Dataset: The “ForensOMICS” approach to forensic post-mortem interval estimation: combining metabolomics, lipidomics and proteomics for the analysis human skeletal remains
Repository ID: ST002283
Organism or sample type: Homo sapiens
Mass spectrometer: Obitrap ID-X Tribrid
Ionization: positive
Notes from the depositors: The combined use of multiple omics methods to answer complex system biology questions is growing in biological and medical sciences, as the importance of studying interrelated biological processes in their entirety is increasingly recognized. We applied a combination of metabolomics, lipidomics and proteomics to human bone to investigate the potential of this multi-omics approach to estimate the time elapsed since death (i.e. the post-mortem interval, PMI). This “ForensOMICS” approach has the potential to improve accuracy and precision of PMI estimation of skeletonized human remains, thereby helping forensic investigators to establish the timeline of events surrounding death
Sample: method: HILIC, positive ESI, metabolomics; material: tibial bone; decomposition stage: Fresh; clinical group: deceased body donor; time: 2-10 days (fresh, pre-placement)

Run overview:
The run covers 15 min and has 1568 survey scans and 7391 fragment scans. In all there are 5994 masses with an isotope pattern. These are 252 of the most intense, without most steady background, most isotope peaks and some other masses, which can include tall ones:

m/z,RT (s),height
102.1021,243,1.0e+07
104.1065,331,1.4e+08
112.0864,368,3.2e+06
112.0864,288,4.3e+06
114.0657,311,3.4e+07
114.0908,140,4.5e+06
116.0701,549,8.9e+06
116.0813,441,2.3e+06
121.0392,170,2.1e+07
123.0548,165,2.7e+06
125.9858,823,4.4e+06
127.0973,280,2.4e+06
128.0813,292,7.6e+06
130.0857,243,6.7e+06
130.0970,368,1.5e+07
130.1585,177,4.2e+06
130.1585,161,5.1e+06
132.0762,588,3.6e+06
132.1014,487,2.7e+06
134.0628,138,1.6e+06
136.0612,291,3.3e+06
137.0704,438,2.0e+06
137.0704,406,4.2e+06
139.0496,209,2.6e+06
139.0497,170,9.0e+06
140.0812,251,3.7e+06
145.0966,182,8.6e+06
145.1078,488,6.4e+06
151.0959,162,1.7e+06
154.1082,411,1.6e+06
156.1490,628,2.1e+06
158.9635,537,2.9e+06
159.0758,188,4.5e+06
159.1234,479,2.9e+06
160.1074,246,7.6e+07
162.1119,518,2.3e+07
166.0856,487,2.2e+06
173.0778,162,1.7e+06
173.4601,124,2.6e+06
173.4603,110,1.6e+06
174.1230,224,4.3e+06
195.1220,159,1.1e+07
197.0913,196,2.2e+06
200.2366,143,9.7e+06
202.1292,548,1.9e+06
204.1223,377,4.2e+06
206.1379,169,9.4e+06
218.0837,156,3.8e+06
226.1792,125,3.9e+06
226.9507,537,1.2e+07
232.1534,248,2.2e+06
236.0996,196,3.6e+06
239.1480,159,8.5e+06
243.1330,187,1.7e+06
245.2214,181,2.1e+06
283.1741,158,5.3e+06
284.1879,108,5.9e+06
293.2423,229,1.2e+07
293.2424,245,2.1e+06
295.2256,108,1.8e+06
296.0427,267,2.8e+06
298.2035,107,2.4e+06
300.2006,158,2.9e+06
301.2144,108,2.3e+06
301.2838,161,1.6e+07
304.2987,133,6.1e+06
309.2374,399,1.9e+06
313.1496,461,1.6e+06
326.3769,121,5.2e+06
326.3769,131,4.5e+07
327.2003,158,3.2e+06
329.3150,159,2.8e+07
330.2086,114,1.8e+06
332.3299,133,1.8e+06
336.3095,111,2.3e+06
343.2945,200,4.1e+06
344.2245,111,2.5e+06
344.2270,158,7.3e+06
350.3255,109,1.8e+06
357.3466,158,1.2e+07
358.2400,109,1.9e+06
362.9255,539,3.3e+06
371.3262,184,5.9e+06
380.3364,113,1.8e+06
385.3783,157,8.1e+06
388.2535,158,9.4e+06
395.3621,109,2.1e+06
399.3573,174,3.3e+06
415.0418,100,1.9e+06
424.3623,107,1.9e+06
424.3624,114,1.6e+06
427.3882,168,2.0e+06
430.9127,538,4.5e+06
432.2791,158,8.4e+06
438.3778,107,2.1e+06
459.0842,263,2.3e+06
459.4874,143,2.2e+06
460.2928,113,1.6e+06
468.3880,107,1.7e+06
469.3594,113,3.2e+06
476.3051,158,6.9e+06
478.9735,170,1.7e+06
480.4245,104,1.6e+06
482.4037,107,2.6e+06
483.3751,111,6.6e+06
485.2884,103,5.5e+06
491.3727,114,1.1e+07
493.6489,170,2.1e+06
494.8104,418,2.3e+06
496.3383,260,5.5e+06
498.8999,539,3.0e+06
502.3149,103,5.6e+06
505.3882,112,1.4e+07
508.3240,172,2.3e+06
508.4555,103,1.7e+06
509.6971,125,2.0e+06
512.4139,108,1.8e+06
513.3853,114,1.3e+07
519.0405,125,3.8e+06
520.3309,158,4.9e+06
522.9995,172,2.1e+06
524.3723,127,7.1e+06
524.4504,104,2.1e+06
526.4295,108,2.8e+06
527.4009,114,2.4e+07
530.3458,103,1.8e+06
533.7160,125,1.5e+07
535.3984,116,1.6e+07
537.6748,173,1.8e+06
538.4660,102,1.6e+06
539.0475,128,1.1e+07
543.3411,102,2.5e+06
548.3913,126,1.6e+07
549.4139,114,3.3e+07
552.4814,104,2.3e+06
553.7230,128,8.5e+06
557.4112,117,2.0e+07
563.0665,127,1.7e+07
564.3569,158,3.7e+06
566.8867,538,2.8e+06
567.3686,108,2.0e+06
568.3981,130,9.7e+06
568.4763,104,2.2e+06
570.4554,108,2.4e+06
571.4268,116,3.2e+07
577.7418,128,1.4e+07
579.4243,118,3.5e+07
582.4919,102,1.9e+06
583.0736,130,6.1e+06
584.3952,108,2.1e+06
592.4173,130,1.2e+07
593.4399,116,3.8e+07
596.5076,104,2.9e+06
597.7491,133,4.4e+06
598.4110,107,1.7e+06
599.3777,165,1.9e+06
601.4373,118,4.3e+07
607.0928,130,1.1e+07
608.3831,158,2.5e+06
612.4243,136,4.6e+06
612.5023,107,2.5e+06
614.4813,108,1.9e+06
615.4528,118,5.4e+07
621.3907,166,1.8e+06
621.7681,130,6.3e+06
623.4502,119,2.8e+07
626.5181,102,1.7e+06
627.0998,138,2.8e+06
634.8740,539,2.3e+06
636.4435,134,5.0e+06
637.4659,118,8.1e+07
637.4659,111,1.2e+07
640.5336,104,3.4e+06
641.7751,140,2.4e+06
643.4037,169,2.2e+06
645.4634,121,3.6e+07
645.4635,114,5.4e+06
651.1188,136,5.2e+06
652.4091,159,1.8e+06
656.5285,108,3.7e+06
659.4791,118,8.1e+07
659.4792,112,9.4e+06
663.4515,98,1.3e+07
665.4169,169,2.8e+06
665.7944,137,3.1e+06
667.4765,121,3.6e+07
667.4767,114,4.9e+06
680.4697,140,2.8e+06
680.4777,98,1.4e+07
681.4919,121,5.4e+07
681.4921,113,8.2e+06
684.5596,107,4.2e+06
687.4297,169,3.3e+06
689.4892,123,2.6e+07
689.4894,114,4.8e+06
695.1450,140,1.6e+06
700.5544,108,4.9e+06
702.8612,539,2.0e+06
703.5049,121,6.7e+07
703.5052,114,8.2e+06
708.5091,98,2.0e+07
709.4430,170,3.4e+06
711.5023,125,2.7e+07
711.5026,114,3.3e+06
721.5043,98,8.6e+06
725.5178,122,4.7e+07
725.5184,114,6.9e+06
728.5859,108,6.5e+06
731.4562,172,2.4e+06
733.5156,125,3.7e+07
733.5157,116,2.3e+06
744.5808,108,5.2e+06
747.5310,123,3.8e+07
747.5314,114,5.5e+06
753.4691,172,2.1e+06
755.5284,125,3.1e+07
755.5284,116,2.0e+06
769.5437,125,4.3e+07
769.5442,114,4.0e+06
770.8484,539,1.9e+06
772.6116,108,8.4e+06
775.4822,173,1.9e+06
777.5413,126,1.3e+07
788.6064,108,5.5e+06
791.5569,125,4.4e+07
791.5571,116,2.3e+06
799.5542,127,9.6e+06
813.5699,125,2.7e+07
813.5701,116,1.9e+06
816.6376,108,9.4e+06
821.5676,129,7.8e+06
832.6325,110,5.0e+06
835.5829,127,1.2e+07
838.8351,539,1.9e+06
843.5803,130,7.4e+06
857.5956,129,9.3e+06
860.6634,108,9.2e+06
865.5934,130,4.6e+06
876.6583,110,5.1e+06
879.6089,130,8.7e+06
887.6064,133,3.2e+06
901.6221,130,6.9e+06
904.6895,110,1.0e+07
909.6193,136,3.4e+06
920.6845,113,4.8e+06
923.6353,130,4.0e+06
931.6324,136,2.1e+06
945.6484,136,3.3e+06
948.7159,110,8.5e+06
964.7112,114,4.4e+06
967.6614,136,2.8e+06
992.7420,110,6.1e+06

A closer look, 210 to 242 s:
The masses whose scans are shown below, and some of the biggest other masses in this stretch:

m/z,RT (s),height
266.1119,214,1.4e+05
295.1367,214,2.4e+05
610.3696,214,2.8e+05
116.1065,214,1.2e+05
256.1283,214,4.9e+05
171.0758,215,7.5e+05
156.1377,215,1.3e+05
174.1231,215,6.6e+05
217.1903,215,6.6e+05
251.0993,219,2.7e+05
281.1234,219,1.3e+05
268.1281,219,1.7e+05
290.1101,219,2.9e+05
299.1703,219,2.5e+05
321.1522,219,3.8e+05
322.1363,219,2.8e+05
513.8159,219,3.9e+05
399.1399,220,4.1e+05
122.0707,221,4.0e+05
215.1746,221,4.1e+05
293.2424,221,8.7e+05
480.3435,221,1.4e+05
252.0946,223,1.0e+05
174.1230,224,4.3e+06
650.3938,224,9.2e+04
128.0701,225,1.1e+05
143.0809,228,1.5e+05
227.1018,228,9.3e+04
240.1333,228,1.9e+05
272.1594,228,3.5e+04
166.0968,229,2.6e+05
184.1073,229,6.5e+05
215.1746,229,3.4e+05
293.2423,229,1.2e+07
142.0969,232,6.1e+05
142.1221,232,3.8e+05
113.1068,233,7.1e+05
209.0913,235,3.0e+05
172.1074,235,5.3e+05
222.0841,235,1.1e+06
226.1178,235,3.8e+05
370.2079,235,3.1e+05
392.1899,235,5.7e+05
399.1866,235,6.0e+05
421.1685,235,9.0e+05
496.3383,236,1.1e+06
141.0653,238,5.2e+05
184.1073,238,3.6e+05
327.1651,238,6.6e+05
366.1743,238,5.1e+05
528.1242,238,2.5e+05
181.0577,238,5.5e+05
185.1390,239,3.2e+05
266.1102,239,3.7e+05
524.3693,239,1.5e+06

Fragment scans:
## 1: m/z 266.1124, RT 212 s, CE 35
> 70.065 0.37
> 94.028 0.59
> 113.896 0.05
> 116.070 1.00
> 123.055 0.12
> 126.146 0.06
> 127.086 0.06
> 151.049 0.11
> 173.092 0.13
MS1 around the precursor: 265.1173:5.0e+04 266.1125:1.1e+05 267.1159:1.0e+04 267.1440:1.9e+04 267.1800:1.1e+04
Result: Composition C12H16N3O4+; not identified further. (p = 1.00). Likely class: Carboxylic acids and derivatives.
Peak assignments:
173.092 C7H13N2O3+ (C5H3NO lost)
151.049 C7H7N2O2+
127.086 C6H11N2O+
123.055 C6H7N2O+
116.070 C5H10NO2+
94.028 C5H4NO+
70.065 C4H8N+

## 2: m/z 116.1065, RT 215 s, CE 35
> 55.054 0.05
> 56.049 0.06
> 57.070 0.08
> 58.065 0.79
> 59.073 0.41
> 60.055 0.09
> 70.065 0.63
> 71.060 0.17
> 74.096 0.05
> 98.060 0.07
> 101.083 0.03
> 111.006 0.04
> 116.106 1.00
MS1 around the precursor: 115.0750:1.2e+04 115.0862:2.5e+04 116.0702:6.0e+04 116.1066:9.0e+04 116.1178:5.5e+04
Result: Composition C6H14NO+; not identified further. (p = 1.00).
Structure candidates for C6H14NO [M]+, most likely first:
Acetonyltrimethylammonium, CC(=O)C[N+](C)(C)C (0.36)
2-methoxyethenyl(trimethyl)azanium, COC=C[N+](C)(C)C (0.04)
trimethyl(prop-2-enoxy)azanium, C=CCO[N+](C)(C)C (0.03)
none of these (0.57)
Peak assignments:
116.106 C6H14NO+ (precursor)
74.096 C4H12N+ (C2H2O lost)
70.065 C4H8N+ (C2H6O lost)
58.065 C3H8N+ (C3H6O lost)
57.070 C4H9+ (C2H5NO lost)
56.049 C3H6N+ (C3H8O lost)
55.054 C4H7+ (C2H7NO lost)

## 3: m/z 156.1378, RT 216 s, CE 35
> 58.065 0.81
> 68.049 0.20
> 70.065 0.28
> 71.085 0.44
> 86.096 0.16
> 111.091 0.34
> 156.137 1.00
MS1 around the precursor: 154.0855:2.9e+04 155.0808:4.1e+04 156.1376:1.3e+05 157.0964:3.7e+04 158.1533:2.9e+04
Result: Likely formula C9H17NO ([M+H]+, ion C9H18NO+). (p = 0.96).
Peak assignments:
156.137 C9H18NO+ (precursor)
86.096 C5H12N+ (C4H6O lost)
71.085 C5H11+ (C4H7NO lost)
70.065 C4H8N+ (C5H10O lost)
68.049 C4H6N+ (C5H12O lost)
58.065 C3H8N+ (C6H10O lost)

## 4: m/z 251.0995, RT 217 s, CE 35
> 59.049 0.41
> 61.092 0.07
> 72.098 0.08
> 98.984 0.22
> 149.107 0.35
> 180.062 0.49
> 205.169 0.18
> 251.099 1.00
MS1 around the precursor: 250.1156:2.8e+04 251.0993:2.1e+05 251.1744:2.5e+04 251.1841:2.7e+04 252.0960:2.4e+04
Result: Likely formula C10H16N2O4 ([M+Na]+, ion C10H16N2NaO4+). This ion alone may not settle the call. (p = 0.93).
Peak assignments:
251.099 C10H16N2NaO4+ (precursor)
180.062 C7H11NNaO3+ (C3H5NO lost)
149.107 C9H13N2+
59.049 C3H7O+

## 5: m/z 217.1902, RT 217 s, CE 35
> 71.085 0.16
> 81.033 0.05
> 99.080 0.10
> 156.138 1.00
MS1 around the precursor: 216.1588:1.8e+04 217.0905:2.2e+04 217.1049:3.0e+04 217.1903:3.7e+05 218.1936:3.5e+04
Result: Likely formula C11H24N2O2 ([M+H]+, ion C11H25N2O2+). (p = 0.82).
Peak assignments:
156.138 C9H18NO+ (C2H7NO lost)
99.080 C6H11O+
81.033 C5H5O+
71.085 C5H11+

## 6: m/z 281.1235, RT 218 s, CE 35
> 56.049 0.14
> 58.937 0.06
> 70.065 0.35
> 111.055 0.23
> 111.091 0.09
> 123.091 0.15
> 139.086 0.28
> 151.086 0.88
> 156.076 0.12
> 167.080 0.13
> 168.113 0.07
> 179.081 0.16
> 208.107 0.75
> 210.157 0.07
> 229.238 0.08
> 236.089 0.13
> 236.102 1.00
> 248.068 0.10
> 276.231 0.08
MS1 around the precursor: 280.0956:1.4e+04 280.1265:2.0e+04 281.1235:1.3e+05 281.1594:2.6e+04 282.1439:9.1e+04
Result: Likely formula C12H16N4O4 ([M+H]+, ion C12H17N4O4+). (p = 0.92). Likely class: Carboxylic acids and derivatives.
Structure candidates for C12H16N4O4 [M+H]+, most likely first:
O=C1CN(C2CCC2N2CC(=O)NC(=O)C2)CC(=O)N1 (0.13)
none of these (0.87)
Peak assignments:
236.102 C11H14N3O3+ (CH3NO lost)
236.089 C10H12N4O3+•
208.107 C10H14N3O2+ (C2H3NO2 lost)
179.081 C9H11N2O2+
167.080 C8H11N2O2+
156.076 C6H10N3O2+
151.086 C8H11N2O+
139.086 C7H11N2O+
123.091 C7H11N2+
111.091 C6H11N2+
111.055 C5H7N2O+
70.065 C4H8N+
56.049 C3H6N+

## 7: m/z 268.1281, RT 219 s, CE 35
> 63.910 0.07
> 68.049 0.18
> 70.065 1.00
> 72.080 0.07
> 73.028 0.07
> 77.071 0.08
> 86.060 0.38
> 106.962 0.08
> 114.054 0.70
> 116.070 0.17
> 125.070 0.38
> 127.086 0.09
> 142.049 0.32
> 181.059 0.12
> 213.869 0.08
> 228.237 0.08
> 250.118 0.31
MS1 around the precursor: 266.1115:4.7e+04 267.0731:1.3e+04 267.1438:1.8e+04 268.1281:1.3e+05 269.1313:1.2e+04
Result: Likely formula C12H17N3O4 ([M+H]+, ion C12H18N3O4+). (p = 0.94).
Peak assignments:
250.118 C12H16N3O3+ (H2O lost)
181.059 C8H9N2O3+ (C4H9NO lost)
142.049 C6H8NO3+
127.086 C6H11N2O+
125.070 C6H9N2O+
116.070 C5H10NO2+
114.054 C5H8NO2+
86.060 C4H8NO+
77.071 C2H9N2O+
73.028 C3H5O2+
72.080 C4H10N+
70.065 C4H8N+
68.049 C4H6N+

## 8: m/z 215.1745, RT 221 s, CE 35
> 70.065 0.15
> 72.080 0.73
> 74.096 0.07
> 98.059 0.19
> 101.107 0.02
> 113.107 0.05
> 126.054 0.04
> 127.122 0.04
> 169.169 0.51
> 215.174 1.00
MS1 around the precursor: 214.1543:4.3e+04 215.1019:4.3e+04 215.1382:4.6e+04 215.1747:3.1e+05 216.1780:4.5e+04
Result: Likely formula C11H22N2O2 ([M+H]+, ion C11H23N2O2+). (p = 0.88).
Structure candidates for C11H22N2O2 [M+H]+, most likely first:
4-methyl-2-(piperidin-1-ylamino)pentanoic acid, CC(C)CC(NN1CCCCC1)C(=O)O (0.19)
CC(C)CC(C=O)NC(=O)C(N)C(C)C (0.04)
3-methyl-2-[(1-methylpiperidin-4-yl)amino]butanoic acid, CC(C)C(NC1CCN(C)CC1)C(=O)O (0.03)
none of these (0.74)
Peak assignments:
215.174 C11H23N2O2+ (precursor)
169.169 C10H21N2+ (CH2O2 lost)
127.122 C7H15N2+ (C4H8O2 lost)
113.107 C6H13N2+
98.059 C5H8NO+
74.096 C4H12N+
72.080 C4H10N+
70.065 C4H8N+

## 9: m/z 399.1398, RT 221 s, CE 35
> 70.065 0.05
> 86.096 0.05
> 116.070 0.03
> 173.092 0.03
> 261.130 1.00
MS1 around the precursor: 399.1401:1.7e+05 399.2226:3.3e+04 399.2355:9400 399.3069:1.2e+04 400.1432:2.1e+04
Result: Formula: undetermined. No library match.

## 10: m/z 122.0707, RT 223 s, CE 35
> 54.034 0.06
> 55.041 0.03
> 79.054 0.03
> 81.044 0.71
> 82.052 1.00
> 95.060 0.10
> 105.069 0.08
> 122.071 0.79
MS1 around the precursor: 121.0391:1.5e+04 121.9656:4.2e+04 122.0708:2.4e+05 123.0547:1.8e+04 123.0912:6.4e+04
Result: Composition C6H8N3+; not identified further. (p = 1.00).
Peak assignments:
122.071 C6H8N3+ (precursor)
95.060 C5H7N2+ (HCN lost)
81.044 C4H5N2+ (C2H3N lost)
54.034 C3H4N+ (C3H4N2 lost)

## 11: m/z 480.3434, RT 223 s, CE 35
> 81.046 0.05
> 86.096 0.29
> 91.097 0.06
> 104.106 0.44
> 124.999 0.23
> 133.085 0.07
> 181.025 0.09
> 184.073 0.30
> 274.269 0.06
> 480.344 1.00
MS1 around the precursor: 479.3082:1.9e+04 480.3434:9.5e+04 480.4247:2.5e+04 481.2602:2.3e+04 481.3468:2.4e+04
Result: Likely formula C24H50NO6P ([M+H]+, ion C24H51NO6P+). (p = 0.95).
Peak assignments:
480.344 C24H51NO6P+ (precursor)
184.073 C5H15NO4P+
181.025 C5H10O5P+
124.999 C2H6O4P+
104.106 C5H14NO+
86.096 C5H12N+

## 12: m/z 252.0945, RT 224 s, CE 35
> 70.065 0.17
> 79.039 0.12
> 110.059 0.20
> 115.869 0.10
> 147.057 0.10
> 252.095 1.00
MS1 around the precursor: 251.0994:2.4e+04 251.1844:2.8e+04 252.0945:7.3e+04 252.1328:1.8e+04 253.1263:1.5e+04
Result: Composition C9H15N3NaO4+; not identified further. This ion alone may not settle the call. (p = 0.96).
Peak assignments:
252.095 C9H15N3NaO4+ (precursor)
110.059 C6H8NO+
79.039 C2H7O3+
70.065 C4H8N+

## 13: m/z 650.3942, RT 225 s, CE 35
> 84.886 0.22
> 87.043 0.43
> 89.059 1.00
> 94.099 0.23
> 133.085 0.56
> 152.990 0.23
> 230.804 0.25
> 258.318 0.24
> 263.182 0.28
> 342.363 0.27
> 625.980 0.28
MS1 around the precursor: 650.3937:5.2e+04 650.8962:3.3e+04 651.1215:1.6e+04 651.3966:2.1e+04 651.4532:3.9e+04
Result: Ion formula probably C28H60NO15+. This scan alone may not settle the call. (p = 0.70).
Peak assignments:
133.085 C6H13O3+
89.059 C4H9O2+
87.043 C4H7O2+

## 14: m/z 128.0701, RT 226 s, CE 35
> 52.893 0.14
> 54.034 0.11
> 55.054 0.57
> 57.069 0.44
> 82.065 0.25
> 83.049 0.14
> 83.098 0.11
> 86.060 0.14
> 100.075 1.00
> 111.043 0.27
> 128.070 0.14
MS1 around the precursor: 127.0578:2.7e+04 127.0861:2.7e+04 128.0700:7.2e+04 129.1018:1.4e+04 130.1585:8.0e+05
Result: Composition C6H10NO2+; not identified further. (p = 0.98).
Structure candidates for C6H11NO3 [M+H-H2O]+, most likely first:
adipamic acid, NC(=O)CCCCC(=O)O (0.29)
none of these (0.71)
Peak assignments:
128.070 C6H10NO2+ (precursor)
111.043 C6H7O2+ (NH3 lost)
100.075 C5H10NO+ (CO lost)
86.060 C4H8NO+ (C2H2O lost)
83.049 C5H7O+ (CH3NO lost)
82.065 C5H8N+ (CH2O2 lost)
57.069 C4H9+ (C2HNO2 lost)
55.054 C4H7+ (C2H3NO2 lost)
54.034 C3H4N+ (C3H6O2 lost)

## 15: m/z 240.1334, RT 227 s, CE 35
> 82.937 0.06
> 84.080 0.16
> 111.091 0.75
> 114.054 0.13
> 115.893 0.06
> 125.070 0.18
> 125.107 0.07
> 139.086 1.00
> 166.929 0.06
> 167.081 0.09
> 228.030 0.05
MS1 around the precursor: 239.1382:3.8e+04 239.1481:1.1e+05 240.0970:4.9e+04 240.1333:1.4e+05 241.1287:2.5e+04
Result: Likely formula C11H17N3O3 ([M+H]+, ion C11H18N3O3+). (p = 0.72).
Peak assignments:
167.081 C8H11N2O2+ (C3H7NO lost)
139.086 C7H11N2O+
125.107 C7H13N2+
125.070 C6H9N2O+
114.054 C5H8NO2+
111.091 C6H11N2+
84.080 C5H10N+

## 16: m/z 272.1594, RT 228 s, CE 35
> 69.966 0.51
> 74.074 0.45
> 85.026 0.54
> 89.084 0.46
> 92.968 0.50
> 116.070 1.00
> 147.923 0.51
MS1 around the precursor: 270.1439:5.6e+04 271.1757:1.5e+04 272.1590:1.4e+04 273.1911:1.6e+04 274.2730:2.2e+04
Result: Ion formula probably C12H22N3O4+. This scan alone may not settle the call.

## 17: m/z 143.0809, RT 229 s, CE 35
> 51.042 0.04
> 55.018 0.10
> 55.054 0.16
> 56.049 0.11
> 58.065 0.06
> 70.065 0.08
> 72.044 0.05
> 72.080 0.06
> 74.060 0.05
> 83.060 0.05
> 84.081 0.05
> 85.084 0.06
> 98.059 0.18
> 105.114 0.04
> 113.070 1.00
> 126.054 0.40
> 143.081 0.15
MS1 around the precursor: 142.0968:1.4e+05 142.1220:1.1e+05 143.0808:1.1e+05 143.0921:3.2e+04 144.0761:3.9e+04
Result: Composition C6H11N2O2+; not identified further. (p = 0.97).
Peak assignments:
143.081 C6H11N2O2+ (precursor)
126.054 C6H8NO2+ (NH3 lost)
113.070 C5H9N2O+ (CH2O lost)
98.059 C5H8NO+ (CH3NO lost)
84.081 C5H10N+ (CHNO2 lost)
83.060 C4H7N2+ (C2H4O2 lost)
74.060 C3H8NO+ (C3H3NO lost)
72.080 C4H10N+ (C2HNO2 lost)
72.044 C3H6NO+ (C3H5NO lost)
70.065 C4H8N+ (C2H3NO2 lost)
58.065 C3H8N+ (C3H3NO2 lost)
56.049 C3H6N+ (C3H5NO2 lost)
55.054 C4H7+ (C2H4N2O2 lost)
55.018 C3H3O+ (C3H8N2O lost)

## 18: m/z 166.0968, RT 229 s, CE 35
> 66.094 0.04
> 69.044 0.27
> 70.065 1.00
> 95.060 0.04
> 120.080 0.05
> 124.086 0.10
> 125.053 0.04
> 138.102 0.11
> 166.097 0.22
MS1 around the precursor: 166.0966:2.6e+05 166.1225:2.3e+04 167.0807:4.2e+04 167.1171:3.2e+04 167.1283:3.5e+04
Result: Composition C8H12N3O+; not identified further. (p = 0.99).
Peak assignments:
166.097 C8H12N3O+ (precursor)
138.102 C7H12N3+ (CO lost)
124.086 C6H10N3+ (C2H2O lost)
95.060 C5H7N2+ (C3H5NO lost)
70.065 C4H8N+ (C4H4N2O lost)
69.044 C3H5N2+ (C5H7NO lost)

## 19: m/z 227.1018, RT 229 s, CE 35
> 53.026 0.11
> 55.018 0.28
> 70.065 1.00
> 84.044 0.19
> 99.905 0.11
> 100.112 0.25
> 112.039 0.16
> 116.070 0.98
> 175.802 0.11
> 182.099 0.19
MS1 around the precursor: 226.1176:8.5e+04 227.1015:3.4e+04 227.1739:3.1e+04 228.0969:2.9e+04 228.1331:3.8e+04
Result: Likely formula C10H14N2O4 ([M+H]+, ion C10H15N2O4+). (p = 0.93).
Structure candidates for C10H14N2O4 [M+H]+, most likely first:
C=CC(=O)NCC(=O)N1CCCC1C(=O)O (in silico) (0.16)
CC1NC(C(=O)N2CCCC2C(=O)O)=CO1 (0.06)
none of these (0.78)
Peak assignments:
116.070 C5H10NO2+
112.039 C5H6NO2+
84.044 C4H6NO+
70.065 C4H8N+
55.018 C3H3O+

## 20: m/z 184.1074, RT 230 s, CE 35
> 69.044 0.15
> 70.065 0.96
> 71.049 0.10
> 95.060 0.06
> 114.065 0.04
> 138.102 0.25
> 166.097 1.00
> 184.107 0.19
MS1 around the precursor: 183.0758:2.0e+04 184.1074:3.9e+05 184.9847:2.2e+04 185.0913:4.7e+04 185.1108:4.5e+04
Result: Composition C8H14N3O2+; not identified further. (p = 0.99).
Peak assignments:
184.107 C8H14N3O2+ (precursor)
166.097 C8H12N3O+ (H2O lost)
138.102 C7H12N3+ (CH2O2 lost)
95.060 C5H7N2+ (C3H7NO2 lost)
71.049 C4H7O+
70.065 C4H8N+
69.044 C3H5N2+

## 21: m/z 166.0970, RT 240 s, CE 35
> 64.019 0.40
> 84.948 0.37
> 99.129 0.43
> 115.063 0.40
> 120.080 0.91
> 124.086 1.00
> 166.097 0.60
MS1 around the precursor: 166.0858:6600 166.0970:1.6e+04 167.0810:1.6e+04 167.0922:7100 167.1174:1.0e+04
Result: Elutes with scan 20, which has this ion among its fragments, so it may be a piece formed before the scan. Going by this scan only: Composition C8H12N3O+; not identified further. This scan alone may not settle the call.

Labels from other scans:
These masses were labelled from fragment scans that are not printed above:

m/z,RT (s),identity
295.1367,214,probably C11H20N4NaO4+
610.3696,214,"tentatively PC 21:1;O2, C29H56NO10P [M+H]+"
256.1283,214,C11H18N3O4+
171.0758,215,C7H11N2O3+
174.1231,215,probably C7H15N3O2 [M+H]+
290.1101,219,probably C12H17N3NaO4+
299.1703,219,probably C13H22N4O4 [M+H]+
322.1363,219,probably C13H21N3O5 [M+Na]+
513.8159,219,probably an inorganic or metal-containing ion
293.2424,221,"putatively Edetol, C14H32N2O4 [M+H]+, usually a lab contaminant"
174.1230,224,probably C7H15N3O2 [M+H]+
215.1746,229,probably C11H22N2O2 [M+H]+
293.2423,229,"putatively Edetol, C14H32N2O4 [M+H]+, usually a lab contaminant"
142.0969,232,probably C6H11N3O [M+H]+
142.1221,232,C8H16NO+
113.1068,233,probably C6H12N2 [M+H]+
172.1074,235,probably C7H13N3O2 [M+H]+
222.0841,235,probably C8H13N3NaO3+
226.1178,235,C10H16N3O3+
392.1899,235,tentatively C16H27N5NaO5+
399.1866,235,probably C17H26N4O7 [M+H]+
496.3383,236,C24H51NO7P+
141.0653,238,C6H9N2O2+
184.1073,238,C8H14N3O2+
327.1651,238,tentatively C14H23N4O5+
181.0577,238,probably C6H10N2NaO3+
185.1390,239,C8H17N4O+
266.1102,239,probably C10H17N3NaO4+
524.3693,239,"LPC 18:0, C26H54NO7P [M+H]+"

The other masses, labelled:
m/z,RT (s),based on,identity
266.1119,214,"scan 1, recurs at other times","C12H16N3O4+ (perhaps background, or a peak's tail)"
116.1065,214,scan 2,C6H14NO+
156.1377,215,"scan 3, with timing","C9H18NO+, probably an in-source fragment of the molecule that gives 217.1903 (C11H24N2O2)"
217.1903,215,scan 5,probably C11H24N2O2 [M+H]+
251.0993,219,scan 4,probably C10H16N2O4 [M+Na]+
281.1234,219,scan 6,probably C12H16N4O4 [M+H]+
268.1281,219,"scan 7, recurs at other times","probably C12H17N3O4 [M+H]+ (perhaps background, or a peak's tail)"
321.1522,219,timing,probably [M+Na]+ of the molecule that gives 299.1703 (C13H22N4O4)
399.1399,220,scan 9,unknown
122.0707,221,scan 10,C6H8N3+
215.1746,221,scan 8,probably C11H22N2O2 [M+H]+
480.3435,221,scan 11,probably C24H50NO6P [M+H]+
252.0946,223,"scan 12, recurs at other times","probably C9H15N3NaO4+ (perhaps background, or a peak's tail)"
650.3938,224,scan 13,tentatively C28H60NO15+
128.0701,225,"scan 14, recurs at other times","C6H10NO2+ (perhaps background, or a peak's tail)"
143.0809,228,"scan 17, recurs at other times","C6H11N2O2+ (perhaps background, or a peak's tail)"
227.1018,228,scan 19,probably C10H14N2O4 [M+H]+
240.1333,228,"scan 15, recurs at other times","probably C11H17N3O3 [M+H]+ (perhaps background, or a peak's tail)"
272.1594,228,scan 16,tentatively C12H22N3O4+
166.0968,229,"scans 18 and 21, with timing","C8H12N3O+, probably an in-source fragment of the molecule that gives 184.1073 (C8H14N3O2+)"
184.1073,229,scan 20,C8H14N3O2+
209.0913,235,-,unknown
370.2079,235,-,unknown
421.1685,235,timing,probably [M+Na]+ of the molecule that gives 399.1866 (C17H26N4O7)
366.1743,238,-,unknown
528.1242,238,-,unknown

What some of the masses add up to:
- At 215 s, 2 masses probably come from one molecule, C11H24N2O2: 217.1903 [M+H]+ and 156.1377 fragment.
- At 219 s, 2 masses probably come from one molecule, C13H22N4O4: 299.1703 [M+H]+ and 321.1522 [M+Na]+.
- At 235 s, 2 masses probably come from one molecule, C17H26N4O7: 399.1866 [M+H]+ and 421.1685 [M+Na]+.